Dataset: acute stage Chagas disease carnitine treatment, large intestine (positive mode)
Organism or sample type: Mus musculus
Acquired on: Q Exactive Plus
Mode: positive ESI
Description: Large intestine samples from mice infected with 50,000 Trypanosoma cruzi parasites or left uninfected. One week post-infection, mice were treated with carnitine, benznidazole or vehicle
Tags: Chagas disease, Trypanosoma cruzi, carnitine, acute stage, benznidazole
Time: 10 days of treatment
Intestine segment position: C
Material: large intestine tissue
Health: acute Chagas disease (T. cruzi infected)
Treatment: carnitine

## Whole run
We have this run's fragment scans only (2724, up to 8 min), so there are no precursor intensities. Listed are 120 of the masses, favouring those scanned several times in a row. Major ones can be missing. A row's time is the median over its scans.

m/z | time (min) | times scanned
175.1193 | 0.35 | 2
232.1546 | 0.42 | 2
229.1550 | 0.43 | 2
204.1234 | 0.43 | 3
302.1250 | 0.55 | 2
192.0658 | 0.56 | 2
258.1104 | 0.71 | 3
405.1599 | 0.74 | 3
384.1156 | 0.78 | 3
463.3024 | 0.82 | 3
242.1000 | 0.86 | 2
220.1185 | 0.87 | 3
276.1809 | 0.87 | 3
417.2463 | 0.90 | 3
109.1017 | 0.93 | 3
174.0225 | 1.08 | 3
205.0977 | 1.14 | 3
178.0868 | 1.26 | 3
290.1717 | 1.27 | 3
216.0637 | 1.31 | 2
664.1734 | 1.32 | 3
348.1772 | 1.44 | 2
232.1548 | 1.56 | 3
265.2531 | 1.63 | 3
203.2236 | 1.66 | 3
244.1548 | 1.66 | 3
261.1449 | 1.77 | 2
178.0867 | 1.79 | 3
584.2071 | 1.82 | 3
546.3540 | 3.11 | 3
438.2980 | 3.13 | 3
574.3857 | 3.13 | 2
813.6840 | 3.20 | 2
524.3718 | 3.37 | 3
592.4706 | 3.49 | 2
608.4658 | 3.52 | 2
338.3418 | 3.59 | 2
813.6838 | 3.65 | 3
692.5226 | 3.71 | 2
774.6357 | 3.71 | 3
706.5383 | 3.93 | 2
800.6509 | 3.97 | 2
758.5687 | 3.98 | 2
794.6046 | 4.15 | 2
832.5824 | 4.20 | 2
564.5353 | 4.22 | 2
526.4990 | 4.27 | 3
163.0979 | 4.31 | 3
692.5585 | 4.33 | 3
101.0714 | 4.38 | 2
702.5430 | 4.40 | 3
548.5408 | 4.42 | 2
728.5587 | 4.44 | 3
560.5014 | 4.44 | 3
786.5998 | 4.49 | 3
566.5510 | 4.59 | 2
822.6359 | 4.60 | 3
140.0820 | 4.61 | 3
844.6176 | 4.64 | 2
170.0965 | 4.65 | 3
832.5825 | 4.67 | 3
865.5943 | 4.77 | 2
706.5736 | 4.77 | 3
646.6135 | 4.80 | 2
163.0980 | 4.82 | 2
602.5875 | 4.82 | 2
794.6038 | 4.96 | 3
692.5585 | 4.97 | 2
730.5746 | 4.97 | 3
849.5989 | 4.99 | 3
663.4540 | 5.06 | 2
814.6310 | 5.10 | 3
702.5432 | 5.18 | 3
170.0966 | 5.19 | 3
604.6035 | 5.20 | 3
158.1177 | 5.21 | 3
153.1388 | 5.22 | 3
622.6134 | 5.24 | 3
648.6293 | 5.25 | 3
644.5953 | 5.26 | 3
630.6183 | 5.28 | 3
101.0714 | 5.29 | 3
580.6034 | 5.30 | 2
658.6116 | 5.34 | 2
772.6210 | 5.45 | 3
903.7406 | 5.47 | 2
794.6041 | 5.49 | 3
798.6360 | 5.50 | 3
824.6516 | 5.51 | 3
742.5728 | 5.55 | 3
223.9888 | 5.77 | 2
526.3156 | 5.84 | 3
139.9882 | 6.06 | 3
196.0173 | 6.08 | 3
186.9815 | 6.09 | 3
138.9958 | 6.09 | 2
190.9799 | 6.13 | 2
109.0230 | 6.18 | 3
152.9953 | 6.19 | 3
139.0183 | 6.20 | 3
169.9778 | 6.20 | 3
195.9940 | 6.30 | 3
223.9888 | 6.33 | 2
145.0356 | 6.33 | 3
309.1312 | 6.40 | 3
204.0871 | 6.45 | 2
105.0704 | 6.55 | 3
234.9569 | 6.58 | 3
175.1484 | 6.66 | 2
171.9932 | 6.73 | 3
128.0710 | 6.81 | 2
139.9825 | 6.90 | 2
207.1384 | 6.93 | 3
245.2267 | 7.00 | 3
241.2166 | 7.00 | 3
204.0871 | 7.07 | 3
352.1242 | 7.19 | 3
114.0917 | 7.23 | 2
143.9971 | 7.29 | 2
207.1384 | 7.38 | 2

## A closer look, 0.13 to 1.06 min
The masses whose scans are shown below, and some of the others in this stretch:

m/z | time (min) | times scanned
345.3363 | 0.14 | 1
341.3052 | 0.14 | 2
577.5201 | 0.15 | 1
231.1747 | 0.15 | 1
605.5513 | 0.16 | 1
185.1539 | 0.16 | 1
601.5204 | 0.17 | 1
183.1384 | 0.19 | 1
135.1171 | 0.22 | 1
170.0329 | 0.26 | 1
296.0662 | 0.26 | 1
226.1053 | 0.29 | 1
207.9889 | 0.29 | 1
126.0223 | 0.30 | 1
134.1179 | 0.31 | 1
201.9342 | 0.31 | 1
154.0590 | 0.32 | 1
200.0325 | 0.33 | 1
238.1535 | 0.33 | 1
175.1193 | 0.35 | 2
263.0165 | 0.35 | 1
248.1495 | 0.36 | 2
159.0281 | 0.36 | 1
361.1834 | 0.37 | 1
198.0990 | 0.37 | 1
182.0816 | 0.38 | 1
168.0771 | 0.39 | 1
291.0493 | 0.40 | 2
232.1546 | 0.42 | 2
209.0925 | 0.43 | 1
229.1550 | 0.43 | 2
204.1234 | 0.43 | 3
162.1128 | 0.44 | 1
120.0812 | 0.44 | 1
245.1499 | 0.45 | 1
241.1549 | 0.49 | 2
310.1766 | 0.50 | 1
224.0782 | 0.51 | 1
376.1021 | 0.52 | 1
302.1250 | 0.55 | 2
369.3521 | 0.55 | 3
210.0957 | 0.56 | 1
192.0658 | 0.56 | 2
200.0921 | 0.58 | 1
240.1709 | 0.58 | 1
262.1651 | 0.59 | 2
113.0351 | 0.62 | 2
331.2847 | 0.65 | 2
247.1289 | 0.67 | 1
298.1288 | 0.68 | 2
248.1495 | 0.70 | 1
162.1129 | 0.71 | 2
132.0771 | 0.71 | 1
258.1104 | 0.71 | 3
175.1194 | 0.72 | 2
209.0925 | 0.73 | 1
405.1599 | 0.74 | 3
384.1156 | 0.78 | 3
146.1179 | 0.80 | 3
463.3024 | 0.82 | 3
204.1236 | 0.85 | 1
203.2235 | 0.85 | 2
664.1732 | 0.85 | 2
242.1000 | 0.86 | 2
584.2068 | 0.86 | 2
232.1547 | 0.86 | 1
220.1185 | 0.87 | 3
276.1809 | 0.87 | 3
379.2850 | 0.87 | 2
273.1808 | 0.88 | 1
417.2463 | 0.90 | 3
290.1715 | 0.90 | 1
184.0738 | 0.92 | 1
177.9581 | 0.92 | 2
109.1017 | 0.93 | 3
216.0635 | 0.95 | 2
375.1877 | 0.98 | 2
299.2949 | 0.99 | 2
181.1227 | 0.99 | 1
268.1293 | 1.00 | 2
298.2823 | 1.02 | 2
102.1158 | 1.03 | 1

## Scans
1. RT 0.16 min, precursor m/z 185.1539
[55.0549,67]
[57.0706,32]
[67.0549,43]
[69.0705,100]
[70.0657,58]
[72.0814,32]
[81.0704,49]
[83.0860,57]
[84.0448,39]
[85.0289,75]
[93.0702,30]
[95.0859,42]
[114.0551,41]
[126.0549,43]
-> By mass alone: 95.0859 C7H11+, 85.0289 C4H5O2+, 83.0860 C6H11+, 81.0704 C6H9+, 69.0705 C5H9+, 67.0549 C5H7+, 57.0706 C4H9+, 55.0549 C4H7+. No confident formula. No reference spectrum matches.

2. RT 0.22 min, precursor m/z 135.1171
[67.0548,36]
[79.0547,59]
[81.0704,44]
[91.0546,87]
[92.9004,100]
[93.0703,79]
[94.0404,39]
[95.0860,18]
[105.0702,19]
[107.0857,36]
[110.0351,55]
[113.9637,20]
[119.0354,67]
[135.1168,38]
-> Losses from the precursor: C2H4 to 107.0857, C3H6 to 93.0703, C4H8 to 79.0547, C5H8 to 67.0548. By mass alone: 107.0857 C8H11+, 105.0702 C8H9+, 95.0860 C7H11+, 93.0703 C7H9+, 91.0546 C7H7+, 81.0704 C6H9+, 79.0547 C6H7+, 67.0548 C5H7+. Often a marker: 91.0546 (benzyl or tropylium); isomers are possible. No confident formula. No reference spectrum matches.

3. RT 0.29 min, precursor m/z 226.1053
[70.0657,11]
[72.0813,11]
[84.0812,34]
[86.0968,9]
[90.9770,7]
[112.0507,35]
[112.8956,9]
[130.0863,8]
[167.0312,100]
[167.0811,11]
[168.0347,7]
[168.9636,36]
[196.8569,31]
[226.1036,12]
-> [M+Na]+ of C9H17NO4; best candidate, uncertain: Acetylcarnitine, CC(=O)OC(CC(=O)O)C[N+](C)(C)C. Estimated probability 0.52.
Candidates for C9H18NO4 [M+Na]+, with the chance of each:
Acetylcarnitine, CC(=O)OC(CC(=O)O)C[N+](C)(C)C, p=52%
other, p=48%
Assigned peaks:
226.1036: precursor
167.0312: C6H8NaO4+ (C3H9N lost)
130.0863: C6H12NO2+ (C3H5NaO2 lost)
86.0968: C5H12N+
84.0812: C5H10N+
72.0813: C4H10N+
70.0657: C4H8N+

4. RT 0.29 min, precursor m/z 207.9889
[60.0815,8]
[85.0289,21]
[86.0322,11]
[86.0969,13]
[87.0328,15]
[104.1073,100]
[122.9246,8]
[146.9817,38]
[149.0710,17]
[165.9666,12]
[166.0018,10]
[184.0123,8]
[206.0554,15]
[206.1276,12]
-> No confident formula. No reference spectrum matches.

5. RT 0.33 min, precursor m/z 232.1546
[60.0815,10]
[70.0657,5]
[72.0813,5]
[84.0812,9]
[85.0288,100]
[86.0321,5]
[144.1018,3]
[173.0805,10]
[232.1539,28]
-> CAR 4:0, C11H21NO4, [M+H]+ (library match).
Assigned peaks:
232.1539: precursor
173.0805: C8H13O4+ (C3H9N lost)
144.1018: C7H14NO2+ (C4H8O2 lost)
85.0288: C4H5O2+
60.0815: C3H10N+

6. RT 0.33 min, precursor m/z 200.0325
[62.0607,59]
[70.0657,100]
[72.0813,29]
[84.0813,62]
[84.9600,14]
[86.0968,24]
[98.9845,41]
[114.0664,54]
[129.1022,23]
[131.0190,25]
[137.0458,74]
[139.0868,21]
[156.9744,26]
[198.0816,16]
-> Tentative composition C6H11KNO4+. Another ion of the same compound would help confirm this.

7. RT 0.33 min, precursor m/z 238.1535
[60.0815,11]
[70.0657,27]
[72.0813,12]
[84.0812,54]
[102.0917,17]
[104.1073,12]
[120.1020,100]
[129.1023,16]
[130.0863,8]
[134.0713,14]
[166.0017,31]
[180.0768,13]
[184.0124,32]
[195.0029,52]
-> By mass alone: 134.0713 C7H8N3+, 120.1020 C5H14NO2+, 104.1073 C5H14NO+, 84.0812 C5H10N+, 72.0813 C4H10N+, 70.0657 C4H8N+, 60.0815 C3H10N+. Often a marker: 84.0812 (lysine or pipecolate immonium), 70.0657 (proline immonium); isomers are possible. No confident formula. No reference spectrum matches.

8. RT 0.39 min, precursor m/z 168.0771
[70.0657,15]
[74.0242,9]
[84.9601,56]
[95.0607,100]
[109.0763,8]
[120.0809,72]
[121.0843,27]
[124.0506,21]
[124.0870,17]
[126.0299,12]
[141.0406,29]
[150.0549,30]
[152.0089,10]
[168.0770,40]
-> Best structure, with high confidence: Spinacine, O=C(O)C1Cc2[nH]cnc2CN1 (C7H9N3O2, [M+H]+).

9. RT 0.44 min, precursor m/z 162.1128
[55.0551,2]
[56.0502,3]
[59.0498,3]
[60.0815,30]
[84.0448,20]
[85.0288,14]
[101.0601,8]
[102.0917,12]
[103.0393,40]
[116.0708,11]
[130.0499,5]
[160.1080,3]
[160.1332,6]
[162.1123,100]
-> Ion formula C7H16NO3+; adduct and structure open. Estimated probability 1.00.
Assigned peaks:
162.1123: precursor
116.0708: C5H10NO2+ (C2H6O lost)
103.0393: C4H7O3+ (C3H9N lost)
102.0917: C5H12NO+ (C2H4O2 lost)
101.0601: C5H9O2+ (C2H7NO lost)
85.0288: C4H5O2+
84.0448: C4H6NO+
60.0815: C3H10N+
59.0498: C3H7O+
56.0502: C3H6N+
55.0551: C4H7+

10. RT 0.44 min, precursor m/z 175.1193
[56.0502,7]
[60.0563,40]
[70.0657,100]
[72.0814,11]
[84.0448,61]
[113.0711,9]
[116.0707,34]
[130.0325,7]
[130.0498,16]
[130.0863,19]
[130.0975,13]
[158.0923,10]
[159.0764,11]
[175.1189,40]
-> Level 3: C6H14N4O2 | [M+H]+ | Arginine or isomer | N=C(N)NCCCC(N)C(=O)O.
Assigned peaks:
175.1189: precursor
158.0923: C6H12N3O2+ (NH3 lost)
130.0975: C5H12N3O+ (CH3NO lost)
116.0707: C5H10NO2+ (CH5N3 lost)
72.0814: C4H10N+
70.0657: C4H8N+

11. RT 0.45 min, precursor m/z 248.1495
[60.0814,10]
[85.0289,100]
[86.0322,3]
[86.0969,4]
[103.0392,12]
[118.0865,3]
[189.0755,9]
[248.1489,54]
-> C11H21NO5, seen as [M+H]+: CAR 4:0;O.
Assigned peaks:
248.1489: precursor
189.0755: C8H13O5+ (C3H9N lost)
103.0392: C4H7O3+
85.0289: C4H5O2+
60.0814: C3H10N+

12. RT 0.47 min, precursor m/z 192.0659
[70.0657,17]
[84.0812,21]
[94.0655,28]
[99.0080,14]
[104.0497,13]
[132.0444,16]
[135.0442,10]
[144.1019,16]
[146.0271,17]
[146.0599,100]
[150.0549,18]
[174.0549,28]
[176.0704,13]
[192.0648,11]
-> Ion formula C10H10NO3+; adduct and structure open. Estimated probability 1.00.
Assigned peaks:
192.0648: precursor
174.0549: C10H8NO2+ (H2O lost)
150.0549: C8H8NO2+ (C2H2O lost)
146.0599: C9H8NO+ (CH2O2 lost)
135.0442: C8H7O2+ (C2H3NO lost)
132.0444: C8H6NO+ (C2H4O2 lost)
104.0497: C7H6N+ (C3H4O3 lost)
99.0080: C4H3O3+ (C6H7N lost)
94.0655: C6H8N+ (C4H2O3 lost)

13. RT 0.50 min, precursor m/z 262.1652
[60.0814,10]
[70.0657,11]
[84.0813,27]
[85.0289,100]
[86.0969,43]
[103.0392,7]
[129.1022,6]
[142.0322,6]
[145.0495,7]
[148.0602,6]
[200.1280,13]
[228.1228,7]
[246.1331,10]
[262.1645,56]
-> Fragments are those of a acylcarnitine. Mass fits CAR 5:0;O, C12H23NO5, as [M+H]+.
Assigned peaks:
262.1645: precursor
246.1331: C11H20NO5+ (CH4 lost)
228.1228: C11H18NO4+
200.1280: C10H18NO3+ (C2H6O2 lost)
148.0602: C5H10NO4+
145.0495: C6H9O4+
103.0392: C4H7O3+
86.0969: C5H12N+
85.0289: C4H5O2+
84.0813: C5H10N+
70.0657: C4H8N+
60.0814: C3H10N+

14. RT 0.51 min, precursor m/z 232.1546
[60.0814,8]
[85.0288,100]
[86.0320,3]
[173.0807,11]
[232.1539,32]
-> C11H21NO4, seen as [M+H]+: CAR 4:0.
Assigned peaks:
232.1539: precursor
173.0807: C8H13O4+ (C3H9N lost)
85.0288: C4H5O2+
60.0814: C3H10N+

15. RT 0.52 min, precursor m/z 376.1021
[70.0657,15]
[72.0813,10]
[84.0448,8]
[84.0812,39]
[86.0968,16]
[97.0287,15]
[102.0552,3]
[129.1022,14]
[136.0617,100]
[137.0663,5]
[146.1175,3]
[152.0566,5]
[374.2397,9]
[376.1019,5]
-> [M+H]+ of C12H18N5O7P; best candidate, uncertain: CCOP(=O)(O)OCC1OC(n2cnc3c(N)ncnc32)C(O)C1O. Estimated probability 0.52.
Candidates for C12H18N5O7P [M+H]+, with the chance of each:
CCOP(=O)(O)OCC1OC(n2cnc3c(N)ncnc32)C(O)C1O, p=52%
other, p=48%
Assigned peaks:
376.1019: precursor
129.1022: C6H13N2O+
97.0287: C5H5O2+
86.0968: C5H12N+
84.0812: C5H10N+
84.0448: C4H6NO+
72.0813: C4H10N+
70.0657: C4H8N+

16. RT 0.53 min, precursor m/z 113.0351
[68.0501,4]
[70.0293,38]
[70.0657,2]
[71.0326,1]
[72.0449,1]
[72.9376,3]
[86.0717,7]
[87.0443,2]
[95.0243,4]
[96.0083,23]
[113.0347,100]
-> Putatively Uracil (C4H4N2O2, [M+H]+): O=c1cc[nH]c(=O)[nH]1.
Assigned peaks:
113.0347: precursor
96.0083: C4H2NO2+ (NH3 lost)
95.0243: C4H3N2O+ (H2O lost)
70.0293: C3H4NO+ (HNCO lost)

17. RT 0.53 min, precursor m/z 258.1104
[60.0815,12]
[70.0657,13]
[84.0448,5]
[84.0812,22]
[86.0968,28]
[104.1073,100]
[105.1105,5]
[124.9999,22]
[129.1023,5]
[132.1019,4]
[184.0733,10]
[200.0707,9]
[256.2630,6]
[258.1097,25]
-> C8H20NO6P, [M+H]+: Glycero-3-phosphocholine or an isomer (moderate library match). C[N+](C)(C)CCOP(=O)([O-])OCC(O)CO.
Assigned peaks:
258.1097: precursor
184.0733: C5H15NO4P+ (C3H6O2 lost)
124.9999: C2H6O4P+
104.1073: C5H14NO+
86.0968: C5H12N+
60.0815: C3H10N+

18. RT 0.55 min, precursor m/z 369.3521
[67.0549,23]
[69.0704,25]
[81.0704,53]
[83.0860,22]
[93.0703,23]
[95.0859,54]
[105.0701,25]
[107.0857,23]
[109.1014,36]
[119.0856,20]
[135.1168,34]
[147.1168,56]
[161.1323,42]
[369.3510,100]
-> Formula only (level 4): ion C27H45+; adduct uncertain.
Assigned peaks:
369.3510: precursor
161.1323: C12H17+
147.1168: C11H15+
135.1168: C10H15+
119.0856: C9H11+
109.1014: C8H13+
107.0857: C8H11+
105.0701: C8H9+
95.0859: C7H11+
93.0703: C7H9+
83.0860: C6H11+
81.0704: C6H9+
69.0704: C5H9+
67.0549: C5H7+

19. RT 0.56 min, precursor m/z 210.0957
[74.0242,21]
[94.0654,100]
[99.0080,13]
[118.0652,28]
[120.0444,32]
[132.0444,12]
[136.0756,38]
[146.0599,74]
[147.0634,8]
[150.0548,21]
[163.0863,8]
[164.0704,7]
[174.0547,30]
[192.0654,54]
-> Best structure, with high confidence: Kynurenine, Nc1ccccc1C(=O)CC(N)C(=O)O (C10H12N2O3, [M+H]+). What was isolated is the M+1 isotope of that ion. Estimated probability 0.93.

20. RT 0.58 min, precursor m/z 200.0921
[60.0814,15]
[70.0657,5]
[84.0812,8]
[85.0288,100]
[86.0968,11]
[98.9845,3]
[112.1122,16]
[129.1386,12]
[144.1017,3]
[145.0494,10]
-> Tentative composition C9H14NO4+. Estimated probability 0.89.
Assigned peaks:
145.0494: C6H9O4+ (C3H5N lost)
112.1122: C7H14N+ (C2O4 lost)
86.0968: C5H12N+
85.0288: C4H5O2+
84.0812: C5H10N+
70.0657: C4H8N+
60.0814: C3H10N+

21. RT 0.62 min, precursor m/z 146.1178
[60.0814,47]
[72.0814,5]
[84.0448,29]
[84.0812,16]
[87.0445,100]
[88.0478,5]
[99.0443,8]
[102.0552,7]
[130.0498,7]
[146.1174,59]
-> Ion formula C7H16NO2+; adduct and structure open. Estimated probability 1.00.
Assigned peaks:
146.1174: precursor
102.0552: C4H8NO2+ (C3H8 lost)
87.0445: C4H7O2+ (C3H9N lost)
84.0812: C5H10N+ (C2H6O2 lost)
84.0448: C4H6NO+
72.0814: C4H10N+ (C3H6O2 lost)
60.0814: C3H10N+ (C4H6O2 lost)

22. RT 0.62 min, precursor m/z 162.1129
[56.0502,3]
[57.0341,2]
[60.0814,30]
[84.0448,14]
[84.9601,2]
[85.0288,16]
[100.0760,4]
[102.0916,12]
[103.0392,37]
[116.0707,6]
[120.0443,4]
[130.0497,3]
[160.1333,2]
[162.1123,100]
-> Ion formula C7H16NO3+; adduct and structure open. Estimated probability 1.00.
Assigned peaks:
162.1123: precursor
116.0707: C5H10NO2+ (C2H6O lost)
103.0392: C4H7O3+ (C3H9N lost)
102.0916: C5H12NO+ (C2H4O2 lost)
100.0760: C5H10NO+ (C2H6O2 lost)
85.0288: C4H5O2+
84.0448: C4H6NO+
60.0814: C3H10N+
57.0341: C3H5O+
56.0502: C3H6N+

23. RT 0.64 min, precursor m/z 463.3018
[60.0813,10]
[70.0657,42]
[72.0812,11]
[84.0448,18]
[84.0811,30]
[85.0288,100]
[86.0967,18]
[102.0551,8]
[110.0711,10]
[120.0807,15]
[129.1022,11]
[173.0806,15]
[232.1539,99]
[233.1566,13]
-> A weak lead: CAR 4:0, C11H21NO4, [2M+H]+. Another ion of the same compound would help confirm this. Estimated probability 0.56.
Assigned peaks:
232.1539: C11H22NO4+
173.0806: C8H13O4+
129.1022: C6H13N2O+
120.0807: C8H10N+
102.0551: C4H8NO2+
86.0967: C5H12N+
85.0288: C4H5O2+
84.0811: C5H10N+
84.0448: C4H6NO+
72.0812: C4H10N+
70.0657: C4H8N+
60.0813: C3H10N+

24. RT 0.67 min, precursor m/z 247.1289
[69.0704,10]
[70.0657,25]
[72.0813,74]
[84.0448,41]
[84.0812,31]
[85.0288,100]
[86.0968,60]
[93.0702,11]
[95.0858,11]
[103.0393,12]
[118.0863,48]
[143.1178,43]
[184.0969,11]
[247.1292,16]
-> Likely formula C10H18N2O5 ([M+H]+, ion C10H19N2O5+). Estimated probability 0.91.
Candidates for C10H18N2O5 [M+H]+, with the chance of each:
gamma-glutamylvaline, CC(C)C(NC(=O)CCC(N)C(=O)O)C(=O)O, p=36%
H-glu-val-oh, CC(C)C(NC(=O)C(N)CCC(=O)O)C(=O)O, p=5%
2-amino-5-[[(1S)-1-carboxybutyl]amino]-5-oxopentanoic acid, CCCC(NC(=O)CCC(N)C(=O)O)C(=O)O, p=5%
other, p=54%
Assigned peaks:
247.1292: precursor
184.0969: C9H14NO3+ (CH5NO2 lost)
143.1178: C7H15N2O+
118.0863: C5H12NO2+
103.0393: C4H7O3+
95.0858: C7H11+
93.0702: C7H9+
86.0968: C5H12N+
85.0288: C4H5O2+
84.0812: C5H10N+
84.0448: C4H6NO+
72.0813: C4H10N+
70.0657: C4H8N+
69.0704: C5H9+

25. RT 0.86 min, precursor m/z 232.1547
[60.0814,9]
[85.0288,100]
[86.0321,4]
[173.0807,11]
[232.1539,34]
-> This mass peaks at the same time as that of scan 23, and the two masses fit one molecule, C11H21NO4, as [2M+H]+ there and [M+H]+ here. [M+H]+ of CAR 4:0, C11H21NO4; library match, given at the level the spectrum supports. The spectrum gives chain length, not branching or attachment site.
Assigned peaks:
232.1539: precursor
173.0807: C8H13O4+ (C3H9N lost)
85.0288: C4H5O2+
60.0814: C3H10N+

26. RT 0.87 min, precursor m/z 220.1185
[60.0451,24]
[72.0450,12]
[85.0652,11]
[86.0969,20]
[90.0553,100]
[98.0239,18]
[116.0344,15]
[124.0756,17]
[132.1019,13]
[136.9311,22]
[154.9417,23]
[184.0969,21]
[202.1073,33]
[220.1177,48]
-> Formula C9H17NO5, ion [M+H]+. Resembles pantothenic acid (CC(C)(CO)C(O)C(=O)NCCC(=O)O) but not peak for peak; possibly an isomer.
Assigned peaks:
220.1177: precursor
202.1073: C9H16NO4+ (H2O lost)
184.0969: C9H14NO3+ (2 H2O lost)
124.0756: C7H10NO+
116.0344: C4H6NO3+
98.0239: C4H4NO2+
90.0553: C3H8NO2+
86.0969: C5H12N+
85.0652: C5H9O+
72.0450: C3H6NO+

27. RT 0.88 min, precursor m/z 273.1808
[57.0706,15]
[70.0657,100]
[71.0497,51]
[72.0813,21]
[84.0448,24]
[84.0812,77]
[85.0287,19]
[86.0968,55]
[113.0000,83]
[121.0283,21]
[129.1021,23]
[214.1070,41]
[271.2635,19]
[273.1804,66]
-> Tentative composition C13H25N2O4+. Another ion of the same compound would help confirm this. Estimated probability 0.70.
Assigned peaks:
273.1804: precursor
214.1070: C10H16NO4+ (C3H9N lost)
129.1021: C6H13N2O+
121.0283: C7H5O2+
86.0968: C5H12N+
85.0287: C4H5O2+
84.0812: C5H10N+
84.0448: C4H6NO+
72.0813: C4H10N+
71.0497: C4H7O+
70.0657: C4H8N+
57.0706: C4H9+

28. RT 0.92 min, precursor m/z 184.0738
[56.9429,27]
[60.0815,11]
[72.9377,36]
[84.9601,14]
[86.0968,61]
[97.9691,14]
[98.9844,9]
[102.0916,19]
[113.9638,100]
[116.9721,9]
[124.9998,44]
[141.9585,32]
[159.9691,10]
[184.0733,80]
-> Ion formula C5H15NO4P+; adduct and structure open. Much of the strong signal is not assigned to this ion.

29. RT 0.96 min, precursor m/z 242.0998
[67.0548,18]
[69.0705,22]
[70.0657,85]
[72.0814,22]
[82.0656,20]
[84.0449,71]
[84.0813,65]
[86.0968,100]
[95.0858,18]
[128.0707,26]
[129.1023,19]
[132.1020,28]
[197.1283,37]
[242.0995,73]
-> Comes out with scan 26, and the two masses fit one molecule, C9H17NO5, as [M+H]+ there and [M+Na]+ here. That would make the ion C9H17NNaO5+.
Candidates for C9H17NO5 [M+Na]+, with the chance of each:
pantothenic acid, CC(C)(CO)C(O)C(=O)NCCC(=O)O, p=12%
3-[(2,4-dihydroxy-4-methylpentanoyl)amino]propanoic acid, CC(C)(O)CC(O)C(=O)NCCC(=O)O, p=5%
other, p=83%
Assigned peaks:
242.0995: precursor
132.1020: C6H14NO2+
128.0707: C6H10NO2+
95.0858: C7H11+
86.0968: C5H12N+
84.0813: C5H10N+
84.0449: C4H6NO+
82.0656: C5H8N+
72.0814: C4H10N+
70.0657: C4H8N+
69.0705: C5H9+
67.0548: C5H7+

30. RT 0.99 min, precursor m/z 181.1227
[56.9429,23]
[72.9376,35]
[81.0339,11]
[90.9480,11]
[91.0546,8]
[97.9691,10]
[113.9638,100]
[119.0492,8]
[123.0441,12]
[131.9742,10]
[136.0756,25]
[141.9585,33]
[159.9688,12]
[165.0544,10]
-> Tentative composition C11H17O2+. This spectrum alone may not be enough to confirm it. Much of the strong signal is not assigned to this ion.

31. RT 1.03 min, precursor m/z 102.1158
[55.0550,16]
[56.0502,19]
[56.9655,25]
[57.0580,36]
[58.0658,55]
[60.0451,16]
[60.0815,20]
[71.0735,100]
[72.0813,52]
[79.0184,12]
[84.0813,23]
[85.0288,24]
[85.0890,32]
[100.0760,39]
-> Losses from the precursor: NH3 to 85.0890, CH5N to 71.0735, C2H7N to 57.0580. By mass alone: 72.0813 C4H10N+, 60.0815 C3H10N+, 58.0658 C3H8N+. No confident formula. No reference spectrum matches.

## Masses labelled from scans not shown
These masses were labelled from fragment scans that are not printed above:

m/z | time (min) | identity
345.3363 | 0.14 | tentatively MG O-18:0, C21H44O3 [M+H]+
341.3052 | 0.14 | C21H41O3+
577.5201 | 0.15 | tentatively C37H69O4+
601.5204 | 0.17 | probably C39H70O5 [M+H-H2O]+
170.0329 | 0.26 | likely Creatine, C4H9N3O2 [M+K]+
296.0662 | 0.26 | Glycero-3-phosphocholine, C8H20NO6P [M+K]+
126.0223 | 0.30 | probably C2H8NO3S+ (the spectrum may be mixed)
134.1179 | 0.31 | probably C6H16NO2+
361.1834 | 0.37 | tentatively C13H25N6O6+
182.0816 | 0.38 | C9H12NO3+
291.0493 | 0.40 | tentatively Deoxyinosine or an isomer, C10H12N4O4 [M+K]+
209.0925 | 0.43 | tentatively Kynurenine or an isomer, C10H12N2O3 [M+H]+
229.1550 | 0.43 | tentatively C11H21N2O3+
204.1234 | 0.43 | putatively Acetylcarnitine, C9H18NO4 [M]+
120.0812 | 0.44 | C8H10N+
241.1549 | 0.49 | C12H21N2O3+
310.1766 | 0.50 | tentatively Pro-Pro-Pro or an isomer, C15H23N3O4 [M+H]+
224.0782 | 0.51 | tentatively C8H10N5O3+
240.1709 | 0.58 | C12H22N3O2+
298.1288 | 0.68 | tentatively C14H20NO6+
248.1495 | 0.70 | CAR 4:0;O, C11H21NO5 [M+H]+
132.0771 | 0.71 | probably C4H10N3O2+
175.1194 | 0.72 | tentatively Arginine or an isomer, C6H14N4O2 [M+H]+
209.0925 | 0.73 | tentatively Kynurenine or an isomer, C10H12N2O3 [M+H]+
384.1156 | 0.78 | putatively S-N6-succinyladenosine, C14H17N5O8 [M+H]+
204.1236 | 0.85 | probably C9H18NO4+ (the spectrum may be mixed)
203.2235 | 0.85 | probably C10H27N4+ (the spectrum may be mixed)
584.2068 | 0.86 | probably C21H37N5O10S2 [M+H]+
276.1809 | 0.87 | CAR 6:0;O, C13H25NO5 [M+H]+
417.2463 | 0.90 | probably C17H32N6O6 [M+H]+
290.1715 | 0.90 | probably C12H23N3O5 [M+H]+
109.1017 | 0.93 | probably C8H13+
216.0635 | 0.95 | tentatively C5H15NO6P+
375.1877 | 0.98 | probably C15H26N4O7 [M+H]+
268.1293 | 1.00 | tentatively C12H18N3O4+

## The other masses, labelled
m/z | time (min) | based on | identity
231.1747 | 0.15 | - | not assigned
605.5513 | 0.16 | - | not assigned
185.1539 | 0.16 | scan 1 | not assigned
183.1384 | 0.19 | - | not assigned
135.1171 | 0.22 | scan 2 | not assigned
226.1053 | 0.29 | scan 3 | tentatively Acetylcarnitine, C9H17NO4 [M+Na]+
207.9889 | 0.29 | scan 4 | not assigned
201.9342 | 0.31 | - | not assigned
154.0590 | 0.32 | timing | probably [M+Na]+ of the molecule that gives 170.0329 (likely Creatine)
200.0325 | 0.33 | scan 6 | tentatively C6H11KNO4+
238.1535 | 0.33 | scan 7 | not assigned
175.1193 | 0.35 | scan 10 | tentatively Arginine or an isomer, C6H14N4O2 [M+H]+
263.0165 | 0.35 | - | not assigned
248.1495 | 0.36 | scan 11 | putatively CAR 4:0;O, C11H21NO5 [M+H]+
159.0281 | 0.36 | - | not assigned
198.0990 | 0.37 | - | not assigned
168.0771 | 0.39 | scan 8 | likely Spinacine, C7H9N3O2 [M+H]+
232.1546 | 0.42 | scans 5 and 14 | putatively CAR 4:0, C11H21NO4 [M+H]+
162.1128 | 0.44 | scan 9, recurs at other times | C7H16NO3+ (perhaps background, or a peak's tail)
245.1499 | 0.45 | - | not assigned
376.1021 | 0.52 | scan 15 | tentatively CCOP(=O)(O)OCC1OC(n2cnc3c(N)ncnc32)C(O)C1O, C12H18N5O7P [M+H]+
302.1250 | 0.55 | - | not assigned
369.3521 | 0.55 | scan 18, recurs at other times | C27H45+ (perhaps background, or a peak's tail)
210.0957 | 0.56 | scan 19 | perhaps an isotope peak of C10H13N2O3+
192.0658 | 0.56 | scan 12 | C10H10NO3+
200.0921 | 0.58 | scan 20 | tentatively C9H14NO4+
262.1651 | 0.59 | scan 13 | CAR 5:0;O, C12H23NO5 [M+H]+
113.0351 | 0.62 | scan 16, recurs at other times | putatively Uracil, C4H4N2O2 [M+H]+ (perhaps background, or a peak's tail)
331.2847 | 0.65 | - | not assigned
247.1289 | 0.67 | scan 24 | probably C10H18N2O5 [M+H]+
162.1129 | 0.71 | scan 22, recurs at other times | C7H16NO3+ (perhaps background, or a peak's tail)
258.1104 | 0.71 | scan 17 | tentatively Glycero-3-phosphocholine or an isomer, C8H20NO6P [M+H]+
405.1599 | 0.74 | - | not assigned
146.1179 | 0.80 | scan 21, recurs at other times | C7H16NO2+ (perhaps background, or a peak's tail)
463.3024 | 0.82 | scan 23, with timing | probably [2M+H]+ of the molecule that gives 232.1547 (putatively CAR 4:0)
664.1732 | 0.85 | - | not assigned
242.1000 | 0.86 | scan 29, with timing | probably [M+Na]+ of the molecule that gives 220.1185 (tentatively pantothenic acid or an isomer)
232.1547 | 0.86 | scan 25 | putatively CAR 4:0, C11H21NO4 [M+H]+
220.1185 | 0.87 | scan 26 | tentatively pantothenic acid or an isomer, C9H17NO5 [M+H]+
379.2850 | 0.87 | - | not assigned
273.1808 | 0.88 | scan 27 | tentatively C13H25N2O4+
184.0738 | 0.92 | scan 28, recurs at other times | probably C5H15NO4P+ (the spectrum may be mixed) (perhaps background, or a peak's tail)
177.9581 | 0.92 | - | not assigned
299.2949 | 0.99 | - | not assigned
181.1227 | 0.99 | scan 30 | tentatively C11H17O2+ (the spectrum may be mixed)
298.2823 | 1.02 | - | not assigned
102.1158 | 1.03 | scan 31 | not assigned

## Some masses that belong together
- At 0.26 min, 2 masses probably come from one molecule, likely Creatine (C4H9N3O2): 170.0329 [M+K]+ and 154.0590 [M+Na]+.
- At 0.86 min, 2 masses probably come from one molecule, putatively CAR 4:0 (C11H21NO4): 232.1547 [M+H]+ and 463.3024 [2M+H]+.
- At 0.87 min, 2 masses probably come from one molecule, tentatively pantothenic acid or an isomer (C9H17NO5): 220.1185 [M+H]+ and 242.1000 [M+Na]+.